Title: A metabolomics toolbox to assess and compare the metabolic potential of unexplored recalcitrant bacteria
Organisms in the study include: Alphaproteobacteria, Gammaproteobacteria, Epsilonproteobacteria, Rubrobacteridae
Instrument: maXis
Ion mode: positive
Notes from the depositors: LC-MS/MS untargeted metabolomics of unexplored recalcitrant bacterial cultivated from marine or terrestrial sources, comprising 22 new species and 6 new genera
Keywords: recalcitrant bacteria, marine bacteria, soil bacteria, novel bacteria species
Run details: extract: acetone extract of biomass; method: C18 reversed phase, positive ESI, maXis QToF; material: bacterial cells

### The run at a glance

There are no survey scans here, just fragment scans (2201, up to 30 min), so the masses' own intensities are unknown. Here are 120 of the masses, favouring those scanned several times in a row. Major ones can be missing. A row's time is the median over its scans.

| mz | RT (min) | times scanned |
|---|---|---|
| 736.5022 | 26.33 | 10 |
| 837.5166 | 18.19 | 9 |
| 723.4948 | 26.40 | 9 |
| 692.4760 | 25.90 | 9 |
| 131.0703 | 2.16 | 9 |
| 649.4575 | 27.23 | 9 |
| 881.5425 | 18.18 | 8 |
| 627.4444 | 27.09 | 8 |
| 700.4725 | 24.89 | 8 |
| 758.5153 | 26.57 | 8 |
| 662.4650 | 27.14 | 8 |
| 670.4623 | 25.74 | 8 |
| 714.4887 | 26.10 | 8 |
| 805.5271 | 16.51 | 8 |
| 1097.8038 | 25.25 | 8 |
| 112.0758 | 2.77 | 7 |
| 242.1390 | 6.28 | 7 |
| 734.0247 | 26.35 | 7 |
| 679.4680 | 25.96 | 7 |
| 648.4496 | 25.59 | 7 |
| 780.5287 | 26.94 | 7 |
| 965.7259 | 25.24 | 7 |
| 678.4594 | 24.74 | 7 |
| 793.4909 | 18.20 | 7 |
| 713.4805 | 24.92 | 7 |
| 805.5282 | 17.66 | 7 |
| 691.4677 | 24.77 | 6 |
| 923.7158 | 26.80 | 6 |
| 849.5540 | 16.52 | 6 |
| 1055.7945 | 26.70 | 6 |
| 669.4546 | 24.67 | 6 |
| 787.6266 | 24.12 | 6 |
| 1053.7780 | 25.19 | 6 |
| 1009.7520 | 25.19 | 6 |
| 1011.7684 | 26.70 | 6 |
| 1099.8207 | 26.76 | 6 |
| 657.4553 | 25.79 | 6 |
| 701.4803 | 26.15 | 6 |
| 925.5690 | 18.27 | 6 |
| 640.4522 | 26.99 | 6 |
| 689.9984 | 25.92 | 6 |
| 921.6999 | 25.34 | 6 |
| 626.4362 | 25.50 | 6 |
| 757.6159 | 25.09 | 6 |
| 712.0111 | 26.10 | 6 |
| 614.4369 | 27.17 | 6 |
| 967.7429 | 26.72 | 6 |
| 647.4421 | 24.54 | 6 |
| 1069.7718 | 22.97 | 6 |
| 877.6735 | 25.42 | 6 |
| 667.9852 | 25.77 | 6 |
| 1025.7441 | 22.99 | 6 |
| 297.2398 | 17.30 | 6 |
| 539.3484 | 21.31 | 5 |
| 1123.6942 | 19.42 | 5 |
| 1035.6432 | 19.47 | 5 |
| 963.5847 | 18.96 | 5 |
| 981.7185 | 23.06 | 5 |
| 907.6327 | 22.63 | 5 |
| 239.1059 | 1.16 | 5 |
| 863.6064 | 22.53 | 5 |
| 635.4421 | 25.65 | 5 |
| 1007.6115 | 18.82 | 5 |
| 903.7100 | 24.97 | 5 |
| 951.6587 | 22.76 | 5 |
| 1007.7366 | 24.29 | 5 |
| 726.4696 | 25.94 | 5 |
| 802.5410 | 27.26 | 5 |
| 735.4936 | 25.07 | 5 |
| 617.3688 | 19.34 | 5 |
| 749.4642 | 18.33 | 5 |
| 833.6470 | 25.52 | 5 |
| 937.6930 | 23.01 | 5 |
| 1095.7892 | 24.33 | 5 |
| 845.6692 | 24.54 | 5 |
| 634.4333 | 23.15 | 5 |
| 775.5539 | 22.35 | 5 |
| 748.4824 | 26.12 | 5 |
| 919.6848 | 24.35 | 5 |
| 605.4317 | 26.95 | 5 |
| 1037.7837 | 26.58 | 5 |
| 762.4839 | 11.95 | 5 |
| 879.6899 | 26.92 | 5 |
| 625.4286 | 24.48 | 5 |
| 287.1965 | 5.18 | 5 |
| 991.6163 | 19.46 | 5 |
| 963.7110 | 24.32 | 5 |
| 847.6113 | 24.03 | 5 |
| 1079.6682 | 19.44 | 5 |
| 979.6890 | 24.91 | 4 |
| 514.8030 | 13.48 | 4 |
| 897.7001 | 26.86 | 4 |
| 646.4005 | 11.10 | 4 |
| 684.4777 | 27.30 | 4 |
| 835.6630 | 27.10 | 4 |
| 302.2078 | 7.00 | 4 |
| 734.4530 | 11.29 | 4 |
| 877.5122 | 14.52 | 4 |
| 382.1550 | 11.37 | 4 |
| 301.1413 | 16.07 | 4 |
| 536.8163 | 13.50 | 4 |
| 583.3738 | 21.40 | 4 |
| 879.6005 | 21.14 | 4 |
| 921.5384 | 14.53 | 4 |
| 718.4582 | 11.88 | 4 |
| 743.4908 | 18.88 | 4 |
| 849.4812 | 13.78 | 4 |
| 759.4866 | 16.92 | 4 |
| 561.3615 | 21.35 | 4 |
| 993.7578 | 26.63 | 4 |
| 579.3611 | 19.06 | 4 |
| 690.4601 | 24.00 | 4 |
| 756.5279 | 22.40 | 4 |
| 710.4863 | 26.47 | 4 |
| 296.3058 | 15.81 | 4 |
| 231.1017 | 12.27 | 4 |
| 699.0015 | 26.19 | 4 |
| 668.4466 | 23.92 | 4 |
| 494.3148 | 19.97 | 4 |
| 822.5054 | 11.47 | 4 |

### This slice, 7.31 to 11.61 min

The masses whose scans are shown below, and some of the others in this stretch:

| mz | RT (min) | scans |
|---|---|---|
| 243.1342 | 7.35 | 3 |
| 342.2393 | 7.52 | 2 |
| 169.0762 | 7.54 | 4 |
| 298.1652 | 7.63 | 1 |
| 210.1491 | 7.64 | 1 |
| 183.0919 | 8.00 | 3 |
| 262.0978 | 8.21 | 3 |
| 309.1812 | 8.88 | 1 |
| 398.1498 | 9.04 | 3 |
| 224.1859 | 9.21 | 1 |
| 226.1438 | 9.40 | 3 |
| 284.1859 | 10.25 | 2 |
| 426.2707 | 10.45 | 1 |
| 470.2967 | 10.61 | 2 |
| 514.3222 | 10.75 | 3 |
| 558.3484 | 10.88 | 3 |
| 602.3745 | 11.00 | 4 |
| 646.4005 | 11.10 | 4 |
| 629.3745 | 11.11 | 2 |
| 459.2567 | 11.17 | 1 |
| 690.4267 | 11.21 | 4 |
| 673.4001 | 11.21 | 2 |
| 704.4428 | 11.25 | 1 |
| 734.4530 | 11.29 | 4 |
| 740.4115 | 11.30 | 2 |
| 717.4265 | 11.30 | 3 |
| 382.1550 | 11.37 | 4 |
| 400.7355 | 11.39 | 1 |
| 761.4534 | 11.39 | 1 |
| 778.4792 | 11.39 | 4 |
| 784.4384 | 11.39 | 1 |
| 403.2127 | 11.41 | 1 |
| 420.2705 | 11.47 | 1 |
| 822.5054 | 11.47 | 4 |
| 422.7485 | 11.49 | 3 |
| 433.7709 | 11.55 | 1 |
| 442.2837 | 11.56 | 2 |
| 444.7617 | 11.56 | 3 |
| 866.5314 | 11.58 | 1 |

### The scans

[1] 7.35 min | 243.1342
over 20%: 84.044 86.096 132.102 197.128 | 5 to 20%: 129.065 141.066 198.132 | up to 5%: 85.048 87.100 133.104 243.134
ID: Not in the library, but it fragments like Pyroglutamylvaline (CC(C)C(NC(=O)C1CCC(=O)N1)C(=O)O) offset by +14.0157 = +CH2. Ion C11H19N2O4+, neutral C11H18N2O4. Likely change: one more CH2 (methylated form or homolog). The formula is firmer than the structure.
Peaks:
  m/z 84.044 C4H6NO+
  m/z 86.096 C5H12N+
  m/z 129.065 C5H9N2O2+
  m/z 132.102 C6H14NO2+
  m/z 197.128 C10H17N2O2+ (loss of CH2O2)
  m/z 243.134 C11H19N2O4+ precursor

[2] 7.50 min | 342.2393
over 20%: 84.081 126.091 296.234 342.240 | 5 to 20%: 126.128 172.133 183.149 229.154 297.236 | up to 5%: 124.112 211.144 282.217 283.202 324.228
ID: Ion C17H32N3O4+, likely [M+H]+ of C17H31N3O4; structure open.
Peaks:
  m/z 84.081 C5H10N+
  m/z 124.112 C8H14N+
  m/z 126.091 C7H12NO+
  m/z 126.128 C8H16N+
  m/z 172.133 C9H18NO2+
  m/z 183.149 C10H19N2O+
  m/z 211.144 C11H19N2O2+
  m/z 229.154 C11H21N2O3+
  m/z 282.217 C15H28N3O2+ (loss of C2H4O2)
  m/z 283.202 C15H27N2O3+ (loss of C2H5NO)
  m/z 296.234 C16H30N3O2+ (loss of CH2O2)
  m/z 324.228 C17H30N3O3+ (loss of H2O)
  m/z 342.240 C17H32N3O4+ precursor

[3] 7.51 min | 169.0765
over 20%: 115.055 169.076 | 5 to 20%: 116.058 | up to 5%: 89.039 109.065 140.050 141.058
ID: Tentatively Norharman, c1ccc2c(c1)[nH]c1cnccc12 (C11H8N2, [M+H]+).
Peaks:
  m/z 89.039 C7H5+ (loss of C4H4N2)
  m/z 115.055 C9H7+ (loss of C2H2N2)
  m/z 140.050 C10H6N+ (loss of CH3N)
  m/z 169.076 C11H9N2+ precursor
Candidates for C11H8N2 [M+H]+, with the chance of each:
  Norharman, c1ccc2c(c1)[nH]c1cnccc12: 0.59
  5-Carboline, c1ccc2c(c1)[nH]c1ccncc12: 0.05
  not listed: 0.36

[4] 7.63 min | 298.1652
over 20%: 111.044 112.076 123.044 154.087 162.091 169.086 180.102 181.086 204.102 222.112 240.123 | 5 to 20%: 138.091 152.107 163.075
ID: The ion is C15H24NO5+.
Peaks:
  m/z 111.044 C6H7O2+
  m/z 112.076 C6H10NO+
  m/z 123.044 C7H7O2+
  m/z 138.091 C8H12NO+
  m/z 152.107 C9H14NO+
  m/z 154.087 C8H12NO2+
  m/z 162.091 C10H12NO+
  m/z 163.075 C10H11O2+
  m/z 169.086 C9H13O3+
  m/z 180.102 C10H14NO2+
  m/z 181.086 C10H13O3+
  m/z 204.102 C12H14NO2+
  m/z 222.112 C12H16NO3+ (loss of C3H8O2)
  m/z 240.123 C12H18NO4+ (loss of C3H6O)

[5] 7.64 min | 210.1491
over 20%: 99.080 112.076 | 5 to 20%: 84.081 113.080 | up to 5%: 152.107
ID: Ion C12H20NO2+, likely [M+H]+ of C12H19NO2; structure open.
Peaks:
  m/z 84.081 C5H10N+
  m/z 99.080 C6H11O+
  m/z 112.076 C6H10NO+ (loss of C6H10O)
  m/z 152.107 C9H14NO+ (loss of C3H6O)

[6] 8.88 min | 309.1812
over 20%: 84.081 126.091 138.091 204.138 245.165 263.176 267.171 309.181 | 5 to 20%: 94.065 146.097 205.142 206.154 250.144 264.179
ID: Ion C16H25N2O4+, likely [M+H]+ of C16H24N2O4; structure open.
Peaks:
  m/z 84.081 C5H10N+
  m/z 94.065 C6H8N+
  m/z 126.091 C7H12NO+
  m/z 138.091 C8H12NO+
  m/z 146.097 C10H12N+
  m/z 204.138 C13H18NO+
  m/z 206.154 C13H20NO+
  m/z 245.165 C15H21N2O+ (loss of CH2O2 + H2O)
  m/z 250.144 C14H20NO3+ (loss of C2H5NO)
  m/z 263.176 C15H23N2O2+ (loss of CH2O2)
  m/z 267.171 C14H23N2O3+ (loss of C2H2O)
  m/z 309.181 C16H25N2O4+ precursor

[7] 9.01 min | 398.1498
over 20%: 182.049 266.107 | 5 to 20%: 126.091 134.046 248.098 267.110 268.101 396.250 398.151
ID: Ion C16H24N5O5S+, likely [M+H]+ of C16H23N5O5S; structure open. Likely class: Purine nucleosides.
Peaks:
  m/z 126.091 C7H12NO+
  m/z 134.046 C5H4N5+
  m/z 182.049 C6H8N5S+
  m/z 266.107 C11H16N5OS+
  m/z 268.101 C13H18NO3S+
  m/z 398.151 C16H24N5O5S+ precursor
Candidates for C16H23N5O5S [M+H]+, with the chance of each:
  2-Methylthioribosyl-trans-zeatin, CSc1nc(NCC=C(C)CO)c2ncn(C3OC(CO)C(O)C3O)c2n1: 0.15
  CSc1nc(NC(O)C=C(C)C)c2ncn(C3OC(CO)C(O)C3O)c2n1: 0.11
  not listed: 0.74

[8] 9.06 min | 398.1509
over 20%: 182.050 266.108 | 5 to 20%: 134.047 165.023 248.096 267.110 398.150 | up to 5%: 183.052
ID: Tentatively 2-Methylthioribosyl-trans-zeatin, CSc1nc(NCC=C(C)CO)c2ncn(C3OC(CO)C(O)C3O)c2n1 (C16H23N5O5S, [M+H]+).
Peaks:
  m/z 134.047 C5H4N5+
  m/z 165.023 C6H5N4S+
  m/z 182.050 C6H8N5S+
  m/z 248.096 C11H14N5S+
  m/z 266.108 C11H16N5OS+
  m/z 398.150 C16H24N5O5S+ precursor
Candidates for C16H23N5O5S [M+H]+, with the chance of each:
  2-Methylthioribosyl-trans-zeatin, CSc1nc(NCC=C(C)CO)c2ncn(C3OC(CO)C(O)C3O)c2n1: 0.70
  not listed: 0.30

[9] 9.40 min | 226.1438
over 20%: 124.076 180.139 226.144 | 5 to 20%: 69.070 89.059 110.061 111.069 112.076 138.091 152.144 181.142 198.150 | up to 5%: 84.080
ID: Ion C12H20NO3+, likely [M+H]+ of C12H19NO3; structure open.
Peaks:
  m/z 69.070 C5H9+
  m/z 84.080 C5H10N+
  m/z 110.061 C6H8NO+
  m/z 112.076 C6H10NO+
  m/z 124.076 C7H10NO+
  m/z 138.091 C8H12NO+ (loss of C4H8O2)
  m/z 152.144 C10H18N+ (loss of C2H2O3)
  m/z 180.139 C11H18NO+ (loss of CH2O2)
  m/z 198.150 C11H20NO2+ (loss of CO)
  m/z 226.144 C12H20NO3+ precursor

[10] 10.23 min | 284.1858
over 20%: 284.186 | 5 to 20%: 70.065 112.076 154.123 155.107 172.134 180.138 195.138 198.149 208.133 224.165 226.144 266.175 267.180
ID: The ion is C15H26NO4+.
Peaks:
  m/z 70.065 C4H8N+
  m/z 112.076 C6H10NO+
  m/z 154.123 C9H16NO+
  m/z 155.107 C9H15O2+
  m/z 172.134 C9H18NO2+
  m/z 180.138 C11H18NO+
  m/z 195.138 C12H19O2+ (loss of C3H7NO2)
  m/z 198.149 C11H20NO2+ (loss of C4H6O2)
  m/z 208.133 C12H18NO2+ (loss of C3H8O2)
  m/z 224.165 C13H22NO2+ (loss of C2H4O2)
  m/z 226.144 C12H20NO3+ (loss of C3H6O)
  m/z 266.175 C15H24NO3+ (loss of H2O)
  m/z 284.186 C15H26NO4+ precursor

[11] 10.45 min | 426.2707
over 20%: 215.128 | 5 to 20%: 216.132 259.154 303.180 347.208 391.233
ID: Ion C19H40NO9+, likely [M+NH4]+ of C19H36O9; structure open.
Peaks:
  m/z 215.128 C11H19O4+
  m/z 391.233 C19H35O8+ (loss of H2O + NH3)
Candidates for C19H36O9 [M+NH4]+, with the chance of each:
  O=C(O)CCCCCCCC(=O)OCCOCCOCCOCCOCCO (in silico): 0.16
  not listed: 0.84

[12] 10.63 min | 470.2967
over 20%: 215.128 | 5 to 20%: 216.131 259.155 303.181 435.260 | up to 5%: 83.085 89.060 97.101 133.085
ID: Ion C21H44NO10+, likely [M+NH4]+ of C21H40O10; structure open.
Peaks:
  m/z 215.128 C11H19O4+
  m/z 435.260 C21H39O9+ (loss of H2O + NH3)
Candidates for C21H40O10 [M+NH4]+, with the chance of each:
  O=C(O)CCCCCCCC(=O)OCCOCCOCCOCCOCCOCCO (in silico): 0.21
  not listed: 0.79

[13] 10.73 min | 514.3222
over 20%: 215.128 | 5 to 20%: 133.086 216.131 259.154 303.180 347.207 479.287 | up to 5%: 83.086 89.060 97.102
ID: Ion C23H48NO11+, likely [M+NH4]+ of C23H44O11; structure open.
Peaks:
  m/z 83.086 C6H11+
  m/z 133.086 C6H13O3+
  m/z 215.128 C11H19O4+
  m/z 259.154 C13H23O5+
  m/z 479.287 C23H43O10+ (loss of H2O + NH3)
Candidates for C23H44O11 [M+NH4]+, with the chance of each:
  O=C(O)CCCCCCCC(=O)OCCOCCOCCOCCOCCOCCOCCO (in silico): 0.15
  O=C(CCCCCCCC(=O)OCCOCCOCCOCCO)OCCOCCOCCO (in silico): 0.07
  not listed: 0.78

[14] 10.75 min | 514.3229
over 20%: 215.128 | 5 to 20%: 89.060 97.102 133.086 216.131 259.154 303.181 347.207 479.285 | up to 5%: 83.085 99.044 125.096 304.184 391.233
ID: Ion C23H48NO11+, likely [M+NH4]+ of C23H44O11; structure open.
Peaks:
  m/z 89.060 C4H9O2+
  m/z 97.102 C7H13+
  m/z 133.086 C6H13O3+
  m/z 215.128 C11H19O4+
  m/z 259.154 C13H23O5+
  m/z 479.285 C23H43O10+ (loss of H2O + NH3)
Candidates for C23H44O11 [M+NH4]+, with the chance of each:
  O=C(O)CCCCCCCC(=O)OCCOCCOCCOCCOCCOCCOCCO (in silico): 0.15
  O=C(CCCCCCCC(=O)OCCOCCOCCOCCO)OCCOCCOCCO (in silico): 0.07
  not listed: 0.78

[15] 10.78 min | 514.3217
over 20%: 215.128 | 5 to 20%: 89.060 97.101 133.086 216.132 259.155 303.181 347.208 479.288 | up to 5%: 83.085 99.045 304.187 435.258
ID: Ion C23H48NO11+, likely [M+NH4]+ of C23H44O11; structure open.
Peaks:
  m/z 83.085 C6H11+
  m/z 89.060 C4H9O2+
  m/z 97.101 C7H13+
  m/z 133.086 C6H13O3+
  m/z 215.128 C11H19O4+
  m/z 259.155 C13H23O5+
Candidates for C23H44O11 [M+NH4]+, with the chance of each:
  O=C(O)CCCCCCCC(=O)OCCOCCOCCOCCOCCOCCOCCO (in silico): 0.15
  O=C(CCCCCCCC(=O)OCCOCCOCCOCCO)OCCOCCOCCO (in silico): 0.07
  not listed: 0.78

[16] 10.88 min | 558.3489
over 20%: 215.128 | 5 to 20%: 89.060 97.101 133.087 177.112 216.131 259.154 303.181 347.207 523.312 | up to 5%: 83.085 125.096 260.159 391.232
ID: Ion C25H52NO12+, likely [M+NH4]+ of C25H48O12; structure open.
Peaks:
  m/z 83.085 C6H11+
  m/z 89.060 C4H9O2+
  m/z 97.101 C7H13+
  m/z 125.096 C8H13O+
  m/z 133.087 C6H13O3+
  m/z 177.112 C8H17O4+
  m/z 215.128 C11H19O4+
  m/z 259.154 C13H23O5+
  m/z 303.181 C15H27O6+
  m/z 523.312 C25H47O11+ (loss of H2O + NH3)
Candidates for C25H48O12 [M+NH4]+, with the chance of each:
  O=C(O)CCCCCCCC(=O)OCCOCCOCCOCCOCCOCCOCCOCCO (in silico): 0.13
  O=C(CCCCCCCC(=O)OCCOCCOCCOCCO)OCCOCCOCCOCCO (in silico): 0.09
  not listed: 0.78

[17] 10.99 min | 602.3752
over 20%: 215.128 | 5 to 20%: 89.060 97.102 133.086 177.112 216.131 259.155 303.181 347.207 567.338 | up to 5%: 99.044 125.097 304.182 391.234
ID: Ion C27H56NO13+, likely [M+NH4]+ of C27H52O13; structure open.
Peaks:
  m/z 89.060 C4H9O2+
  m/z 97.102 C7H13+
  m/z 133.086 C6H13O3+
  m/z 177.112 C8H17O4+
  m/z 215.128 C11H19O4+
  m/z 259.155 C13H23O5+
  m/z 303.181 C15H27O6+
  m/z 567.338 C27H51O12+ (loss of H2O + NH3)
Candidates for C27H52O13 [M+NH4]+, with the chance of each:
  O=C(O)CCCCCCCC(=O)OCCOCCOCCOCCOCCOCCOCCOCCOCCO (in silico): 0.15
  O=C(CCCCCCCC(=O)OCCOCCOCCOCCOCCO)OCCOCCOCCOCCO (in silico): 0.07
  not listed: 0.78

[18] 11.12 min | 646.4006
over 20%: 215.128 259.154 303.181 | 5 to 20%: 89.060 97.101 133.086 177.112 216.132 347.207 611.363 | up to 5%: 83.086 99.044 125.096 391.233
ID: Ion C29H60NO14+, likely [M+NH4]+ of C29H56O14; structure open.
Peaks:
  m/z 83.086 C6H11+
  m/z 89.060 C4H9O2+
  m/z 97.101 C7H13+
  m/z 99.044 C5H7O2+
  m/z 125.096 C8H13O+
  m/z 133.086 C6H13O3+
  m/z 177.112 C8H17O4+
  m/z 215.128 C11H19O4+
  m/z 259.154 C13H23O5+
  m/z 303.181 C15H27O6+
  m/z 347.207 C17H31O7+
  m/z 611.363 C29H55O13+ (loss of H2O + NH3)
Candidates for C29H56O14 [M+NH4]+, with the chance of each:
  O=C(O)CCCCCCCC(=O)OCCOCCOCCOCCOCCOCCOCCOCCOCCOCCO (in silico): 0.16
  not listed: 0.84

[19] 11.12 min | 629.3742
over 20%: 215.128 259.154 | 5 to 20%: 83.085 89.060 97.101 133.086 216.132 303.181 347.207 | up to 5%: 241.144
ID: Comes out with scan 18, and the two masses fit one molecule, C29H56O14, as [M+NH4]+ there and [M+H]+ here. So this ion is probably C29H57O14+.
Peaks:
  m/z 83.085 C6H11+
  m/z 89.060 C4H9O2+
  m/z 97.101 C7H13+
  m/z 133.086 C6H13O3+
  m/z 215.128 C11H19O4+
  m/z 259.154 C13H23O5+
  m/z 303.181 C15H27O6+
  m/z 347.207 C17H31O7+
Candidates for C29H56O14 [M+H]+, with the chance of each:
  O=C(O)CCCCCCCC(=O)OCCOCCOCCOCCOCCOCCOCCOCCOCCOCCO (in silico): 0.14
  O=C(CCCCCCCC(=O)OCCOCCOCCOCCOCCO)OCCOCCOCCOCCOCCO (in silico): 0.03
  O=C(CCCCCCCC(=O)OCCOCCOCCOCCOCCOCCO)OCCOCCOCCOCCO (in silico): 0.03
  not listed: 0.80

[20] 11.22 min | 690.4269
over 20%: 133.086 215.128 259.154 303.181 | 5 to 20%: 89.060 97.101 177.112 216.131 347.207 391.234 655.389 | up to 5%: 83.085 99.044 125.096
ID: Ion C31H64NO15+, likely [M+NH4]+ of C31H60O15; structure open.
Peaks:
  m/z 83.085 C6H11+
  m/z 89.060 C4H9O2+
  m/z 97.101 C7H13+
  m/z 125.096 C8H13O+
  m/z 133.086 C6H13O3+
  m/z 177.112 C8H17O4+
  m/z 215.128 C11H19O4+
  m/z 259.154 C13H23O5+
  m/z 303.181 C15H27O6+
  m/z 347.207 C17H31O7+
  m/z 655.389 C31H59O14+ (loss of H2O + NH3)
Candidates for C31H60O15 [M+NH4]+, with the chance of each:
  O=C(O)CCCCCCCC(=O)OCCOCCOCCOCCOCCOCCOCCOCCOCCOCCOCCO (in silico): 0.19
  not listed: 0.81

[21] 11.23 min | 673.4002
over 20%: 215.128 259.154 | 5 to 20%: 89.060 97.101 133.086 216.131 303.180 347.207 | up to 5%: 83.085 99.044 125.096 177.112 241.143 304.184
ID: Comes out with scan 20, and together they fit one molecule, C31H60O15, as [M+NH4]+ there and [M+H]+ here. That would make the ion C31H61O15+.
Peaks:
  m/z 83.085 C6H11+
  m/z 89.060 C4H9O2+
  m/z 97.101 C7H13+
  m/z 133.086 C6H13O3+
  m/z 177.112 C8H17O4+
  m/z 215.128 C11H19O4+
  m/z 259.154 C13H23O5+
  m/z 303.180 C15H27O6+
  m/z 347.207 C17H31O7+

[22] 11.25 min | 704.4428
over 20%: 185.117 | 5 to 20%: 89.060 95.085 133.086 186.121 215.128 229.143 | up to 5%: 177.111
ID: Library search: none. Formula: undetermined. Small ions: 133.086 C6H13O3+, 95.085 C7H11+, 89.060 C4H9O2+.

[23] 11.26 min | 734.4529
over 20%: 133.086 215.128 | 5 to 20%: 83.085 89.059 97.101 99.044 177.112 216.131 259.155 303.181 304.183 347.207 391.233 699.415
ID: Ion C33H68NO16+, likely [M+NH4]+ of C33H64O16; structure open.
Peaks:
  m/z 83.085 C6H11+
  m/z 89.059 C4H9O2+
  m/z 97.101 C7H13+
  m/z 99.044 C5H7O2+
  m/z 133.086 C6H13O3+
  m/z 177.112 C8H17O4+
  m/z 215.128 C11H19O4+
  m/z 259.155 C13H23O5+
  m/z 303.181 C15H27O6+
  m/z 347.207 C17H31O7+
  m/z 391.233 C19H35O8+
  m/z 699.415 C33H63O15+ (loss of H2O + NH3)

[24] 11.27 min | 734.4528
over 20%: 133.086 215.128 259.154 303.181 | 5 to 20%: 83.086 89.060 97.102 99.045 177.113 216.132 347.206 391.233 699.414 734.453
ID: Ion C33H68NO16+, likely [M+NH4]+ of C33H64O16; structure open.
Peaks:
  m/z 83.086 C6H11+
  m/z 89.060 C4H9O2+
  m/z 97.102 C7H13+
  m/z 99.045 C5H7O2+
  m/z 133.086 C6H13O3+
  m/z 177.113 C8H17O4+
  m/z 215.128 C11H19O4+
  m/z 259.154 C13H23O5+
  m/z 303.181 C15H27O6+
  m/z 347.206 C17H31O7+
  m/z 391.233 C19H35O8+
  m/z 699.414 C33H63O15+ (loss of H2O + NH3)
  m/z 734.453 C33H68NO16+ precursor

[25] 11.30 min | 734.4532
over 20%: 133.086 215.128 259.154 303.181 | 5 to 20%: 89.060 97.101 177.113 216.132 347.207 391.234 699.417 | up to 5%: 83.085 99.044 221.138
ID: Ion C33H68NO16+, likely [M+NH4]+ of C33H64O16; structure open.
Peaks:
  m/z 83.085 C6H11+
  m/z 89.060 C4H9O2+
  m/z 97.101 C7H13+
  m/z 99.044 C5H7O2+
  m/z 133.086 C6H13O3+
  m/z 177.113 C8H17O4+
  m/z 215.128 C11H19O4+
  m/z 221.138 C10H21O5+
  m/z 259.154 C13H23O5+
  m/z 303.181 C15H27O6+
  m/z 347.207 C17H31O7+
  m/z 391.234 C19H35O8+
  m/z 699.417 C33H63O15+ (loss of H2O + NH3)

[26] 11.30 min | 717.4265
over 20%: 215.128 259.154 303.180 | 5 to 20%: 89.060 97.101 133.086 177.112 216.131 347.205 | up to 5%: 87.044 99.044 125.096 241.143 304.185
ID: Comes out with scan 23, and together they fit one molecule, C33H64O16, as [M+NH4]+ there and [M+H]+ here. The ion is then C33H65O16+.
Peaks:
  m/z 87.044 C4H7O2+
  m/z 89.060 C4H9O2+
  m/z 97.101 C7H13+
  m/z 99.044 C5H7O2+
  m/z 125.096 C8H13O+
  m/z 133.086 C6H13O3+
  m/z 177.112 C8H17O4+
  m/z 215.128 C11H19O4+
  m/z 259.154 C13H23O5+
  m/z 303.180 C15H27O6+
  m/z 347.205 C17H31O7+
Candidates for C33H64O16 [M+H]+, with the chance of each:
  O=C(O)CCCCCCCC(=O)OCCOCCOCCOCCOCCOCCOCCOCCOCCOCCOCCOCCO (in silico): 0.09
  O=C(CCCCCCCC(=O)OCCOCCOCCOCCOCCOCCO)OCCOCCOCCOCCOCCOCCO (in silico): 0.03
  not listed: 0.88

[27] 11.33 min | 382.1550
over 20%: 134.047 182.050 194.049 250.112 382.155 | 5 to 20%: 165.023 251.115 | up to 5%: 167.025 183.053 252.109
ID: [M+H]+ of C16H23N5O4S, probably CSc1nc(NCC=C(C)C)c2ncn(C3OC(CO)C(O)C3O)c2n1. Likely class: Purine nucleosides.
Peaks:
  m/z 134.047 C5H4N5+
  m/z 182.050 C6H8N5S+
  m/z 194.049 C7H8N5S+
  m/z 250.112 C11H16N5S+ from *n1cnc2c(NCC=C(C)C)nc(SC)nc21
  m/z 382.155 C16H24N5O4S+ precursor
Candidates for C16H23N5O4S [M+H]+, with the chance of each:
  CSc1nc(NCC=C(C)C)c2ncn(C3OC(CO)C(O)C3O)c2n1: 0.77
  not listed: 0.23

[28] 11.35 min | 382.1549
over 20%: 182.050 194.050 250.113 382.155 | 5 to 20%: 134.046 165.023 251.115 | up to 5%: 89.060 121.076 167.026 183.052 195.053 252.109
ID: [M+H]+ of C16H23N5O4S, probably CSc1nc(NCC=C(C)C)c2ncn(C3OC(CO)C(O)C3O)c2n1.
Peaks:
  m/z 134.046 C5H4N5+
  m/z 165.023 C6H5N4S+
  m/z 182.050 C6H8N5S+
  m/z 194.050 C7H8N5S+
  m/z 250.113 C11H16N5S+ from *n1cnc2c(NCC=C(C)C)nc(SC)nc21
  m/z 382.155 C16H24N5O4S+ precursor
Candidates for C16H23N5O4S [M+H]+, with the chance of each:
  CSc1nc(NCC=C(C)C)c2ncn(C3OC(CO)C(O)C3O)c2n1: 0.74
  not listed: 0.26

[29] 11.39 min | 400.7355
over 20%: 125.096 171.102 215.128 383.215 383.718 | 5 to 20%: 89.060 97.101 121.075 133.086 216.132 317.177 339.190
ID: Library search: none. Formula: undetermined. Small ions: 171.102 C9H15O3+, 133.086 C6H13O3+, 97.101 C7H13+, 89.060 C4H9O2+.

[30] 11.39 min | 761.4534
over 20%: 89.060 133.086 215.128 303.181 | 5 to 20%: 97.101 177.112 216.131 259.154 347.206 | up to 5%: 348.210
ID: The ion is C35H69O17+.
Peaks:
  m/z 89.060 C4H9O2+
  m/z 97.101 C7H13+
  m/z 133.086 C6H13O3+
  m/z 177.112 C8H17O4+
  m/z 215.128 C11H19O4+
  m/z 259.154 C13H23O5+
  m/z 303.181 C15H27O6+
  m/z 347.206 C17H31O7+

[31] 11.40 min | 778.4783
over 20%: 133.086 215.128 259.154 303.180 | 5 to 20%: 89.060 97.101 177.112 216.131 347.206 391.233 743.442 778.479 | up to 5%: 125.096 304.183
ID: Ion C35H72NO17+, likely [M+NH4]+ of C35H68O17; structure open.
Peaks:
  m/z 89.060 C4H9O2+
  m/z 97.101 C7H13+
  m/z 125.096 C8H13O+
  m/z 133.086 C6H13O3+
  m/z 177.112 C8H17O4+
  m/z 215.128 C11H19O4+
  m/z 259.154 C13H23O5+
  m/z 303.180 C15H27O6+
  m/z 347.206 C17H31O7+
  m/z 391.233 C19H35O8+
  m/z 743.442 C35H67O16+ (loss of H2O + NH3)
  m/z 778.479 C35H72NO17+ precursor
Candidates for C35H68O17 [M+NH4]+, with the chance of each:
  O=C(O)CCCCCCCC(=O)OCCOCCOCCOCCOCCOCCOCCOCCOCCOCCOCCOCCOCCO (in silico): 0.22
  not listed: 0.78

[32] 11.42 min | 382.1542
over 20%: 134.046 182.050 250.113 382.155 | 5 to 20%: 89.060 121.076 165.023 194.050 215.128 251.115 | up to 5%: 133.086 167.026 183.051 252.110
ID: [M+H]+ of C16H23N5O4S, probably CSc1nc(NCC=C(C)C)c2ncn(C3OC(CO)C(O)C3O)c2n1.
Peaks:
  m/z 121.076 C7H9N2+
  m/z 134.046 C5H4N5+
  m/z 165.023 C6H5N4S+
  m/z 182.050 C6H8N5S+
  m/z 194.050 C7H8N5S+
  m/z 215.128 C11H19O4+
  m/z 250.113 C11H16N5S+ from *n1cnc2c(NCC=C(C)C)nc(SC)nc21
  m/z 382.155 C16H24N5O4S+ precursor
Candidates for C16H23N5O4S [M+H]+, with the chance of each:
  CSc1nc(NCC=C(C)C)c2ncn(C3OC(CO)C(O)C3O)c2n1: 0.73
  not listed: 0.27

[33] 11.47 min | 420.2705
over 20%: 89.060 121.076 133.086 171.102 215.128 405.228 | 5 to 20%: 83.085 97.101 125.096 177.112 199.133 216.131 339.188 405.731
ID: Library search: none. Formula: undetermined. Small ions: 171.102 C9H15O3+, 133.086 C6H13O3+, 121.076 C7H9N2+, 97.101 C7H13+, 89.060 C4H9O2+, 83.085 C6H11+.

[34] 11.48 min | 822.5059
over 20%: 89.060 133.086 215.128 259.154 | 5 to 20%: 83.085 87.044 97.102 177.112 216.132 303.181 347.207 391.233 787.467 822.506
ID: Ion C37H76NO18+, likely [M+NH4]+ of C37H72O18; structure open.
Peaks:
  m/z 83.085 C6H11+
  m/z 87.044 C4H7O2+
  m/z 89.060 C4H9O2+
  m/z 97.102 C7H13+
  m/z 133.086 C6H13O3+
  m/z 177.112 C8H17O4+
  m/z 215.128 C11H19O4+
  m/z 259.154 C13H23O5+
  m/z 303.181 C15H27O6+
  m/z 347.207 C17H31O7+
  m/z 391.233 C19H35O8+
  m/z 787.467 C37H71O17+ (loss of H2O + NH3)
  m/z 822.506 C37H76NO18+ precursor
Candidates for C37H72O18 [M+NH4]+, with the chance of each:
  O=C(O)CCCCCCCC(=O)OCCOCCOCCOCCOCCOCCOCCOCCOCCOCCOCCOCCOCCOCCO (in silico): 0.17
  not listed: 0.83

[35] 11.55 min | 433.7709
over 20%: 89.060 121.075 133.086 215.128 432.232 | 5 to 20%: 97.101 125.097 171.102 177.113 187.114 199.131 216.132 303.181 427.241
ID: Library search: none. Formula: undetermined. Small ions: 171.102 C9H15O3+, 133.086 C6H13O3+, 125.097 C8H13O+, 121.075 C7H9N2+, 97.101 C7H13+, 89.060 C4H9O2+.

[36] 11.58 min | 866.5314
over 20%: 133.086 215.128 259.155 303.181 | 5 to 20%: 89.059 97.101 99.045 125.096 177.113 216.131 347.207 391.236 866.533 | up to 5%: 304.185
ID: Ion C39H80NO19+, likely [M+NH4]+ of C39H76O19; structure open.
Peaks:
  m/z 89.059 C4H9O2+
  m/z 97.101 C7H13+
  m/z 99.045 C5H7O2+
  m/z 125.096 C8H13O+
  m/z 133.086 C6H13O3+
  m/z 177.113 C8H17O4+
  m/z 215.128 C11H19O4+
  m/z 259.155 C13H23O5+
  m/z 303.181 C15H27O6+
  m/z 347.207 C17H31O7+
  m/z 866.533 C39H80NO19+ precursor
Candidates for C39H76O19 [M+NH4]+, with the chance of each:
  O=C(O)CCCCCCCC(=O)OCCOCCOCCOCCOCCOCCOCCOCCOCCOCCOCCOCCOCCOCCOCCO (in silico): 0.20
  not listed: 0.80

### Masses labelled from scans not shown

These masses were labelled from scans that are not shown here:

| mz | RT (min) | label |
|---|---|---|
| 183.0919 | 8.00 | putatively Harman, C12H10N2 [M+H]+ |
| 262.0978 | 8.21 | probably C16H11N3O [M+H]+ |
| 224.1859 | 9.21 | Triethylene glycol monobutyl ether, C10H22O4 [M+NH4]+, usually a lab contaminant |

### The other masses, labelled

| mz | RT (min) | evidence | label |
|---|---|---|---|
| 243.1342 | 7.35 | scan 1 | C11H19N2O4+ |
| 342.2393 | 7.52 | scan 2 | probably C17H31N3O4 [M+H]+ |
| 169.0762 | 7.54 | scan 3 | tentatively Norharman, C11H8N2 [M+H]+ |
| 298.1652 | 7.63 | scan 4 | C15H24NO5+ |
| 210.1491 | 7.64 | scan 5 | probably C12H19NO2 [M+H]+ |
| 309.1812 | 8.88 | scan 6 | probably C16H24N2O4 [M+H]+ |
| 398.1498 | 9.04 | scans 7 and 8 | tentatively 2-Methylthioribosyl-trans-zeatin, C16H23N5O5S [M+H]+ |
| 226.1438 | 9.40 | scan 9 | probably C12H19NO3 [M+H]+ |
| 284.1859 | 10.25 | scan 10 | C15H26NO4+ |
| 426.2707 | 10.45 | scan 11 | probably C19H36O9 [M+NH4]+, in a PEG-type series, so probably a contaminant |
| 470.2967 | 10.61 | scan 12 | probably C21H40O10 [M+NH4]+, in a PEG-type series, so probably a contaminant |
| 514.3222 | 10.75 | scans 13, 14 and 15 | probably C23H44O11 [M+NH4]+, in a PEG-type series, so probably a contaminant |
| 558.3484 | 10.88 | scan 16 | probably C25H48O12 [M+NH4]+, in a PEG-type series, so probably a contaminant |
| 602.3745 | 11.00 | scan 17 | probably C27H52O13 [M+NH4]+, in a PEG-type series, so probably a contaminant |
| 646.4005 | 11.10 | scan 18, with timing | probably [M+NH4]+ of the molecule that gives 629.3745 (C29H56O14) |
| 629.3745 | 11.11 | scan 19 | probably C29H56O14 [M+H]+ |
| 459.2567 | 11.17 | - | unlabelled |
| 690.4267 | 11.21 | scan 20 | probably C31H60O15 [M+NH4]+, in a PEG-type series, so probably a contaminant |
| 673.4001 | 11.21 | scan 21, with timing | probably [M+H]+ of the molecule that gives 690.4267 (C31H60O15), in a PEG-type series, so probably a contaminant |
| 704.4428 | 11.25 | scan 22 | unlabelled |
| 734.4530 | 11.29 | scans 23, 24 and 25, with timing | probably [M+NH4]+ of the molecule that gives 717.4265 (C33H64O16) |
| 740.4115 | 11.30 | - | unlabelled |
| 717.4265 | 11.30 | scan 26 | probably C33H64O16 [M+H]+ |
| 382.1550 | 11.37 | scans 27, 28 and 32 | likely CSc1nc(NCC=C(C)C)c2ncn(C3OC(CO)C(O)C3O)c2n1, C16H23N5O4S [M+H]+ |
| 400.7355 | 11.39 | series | probably an ethoxylated polymer, in a series with steps of C2H4O |
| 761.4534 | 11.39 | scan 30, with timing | probably [M+H]+ of the molecule that gives 778.4792 (C35H68O17), in a PEG-type series, so probably a contaminant |
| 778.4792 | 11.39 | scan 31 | probably C35H68O17 [M+NH4]+, in a PEG-type series, so probably a contaminant |
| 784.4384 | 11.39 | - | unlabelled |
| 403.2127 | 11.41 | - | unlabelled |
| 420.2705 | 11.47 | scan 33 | unlabelled |
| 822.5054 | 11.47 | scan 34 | probably C37H72O18 [M+NH4]+, in a PEG-type series, so probably a contaminant |
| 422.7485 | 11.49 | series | probably an ethoxylated polymer, in a series with steps of C2H4O |
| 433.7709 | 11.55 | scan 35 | unlabelled |
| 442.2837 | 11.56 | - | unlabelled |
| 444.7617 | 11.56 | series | probably an ethoxylated polymer, in a series with steps of C2H4O |
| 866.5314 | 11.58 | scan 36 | probably C39H76O19 [M+NH4]+, in a PEG-type series, so probably a contaminant |

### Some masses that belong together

- At 11.11 min, 2 masses probably come from one molecule, C29H56O14: 629.3745 [M+H]+ and 646.4005 [M+NH4]+.
- At 11.21 min, 2 masses probably come from one molecule, C31H60O15, in a PEG-type series, so probably a contaminant: 690.4267 [M+NH4]+ and 673.4001 [M+H]+.
- At 11.30 min, 2 masses probably come from one molecule, C33H64O16: 717.4265 [M+H]+ and 734.4530 [M+NH4]+.
- At 11.39 min, 2 masses probably come from one molecule, C35H68O17, in a PEG-type series, so probably a contaminant: 778.4792 [M+NH4]+ and 761.4534 [M+H]+.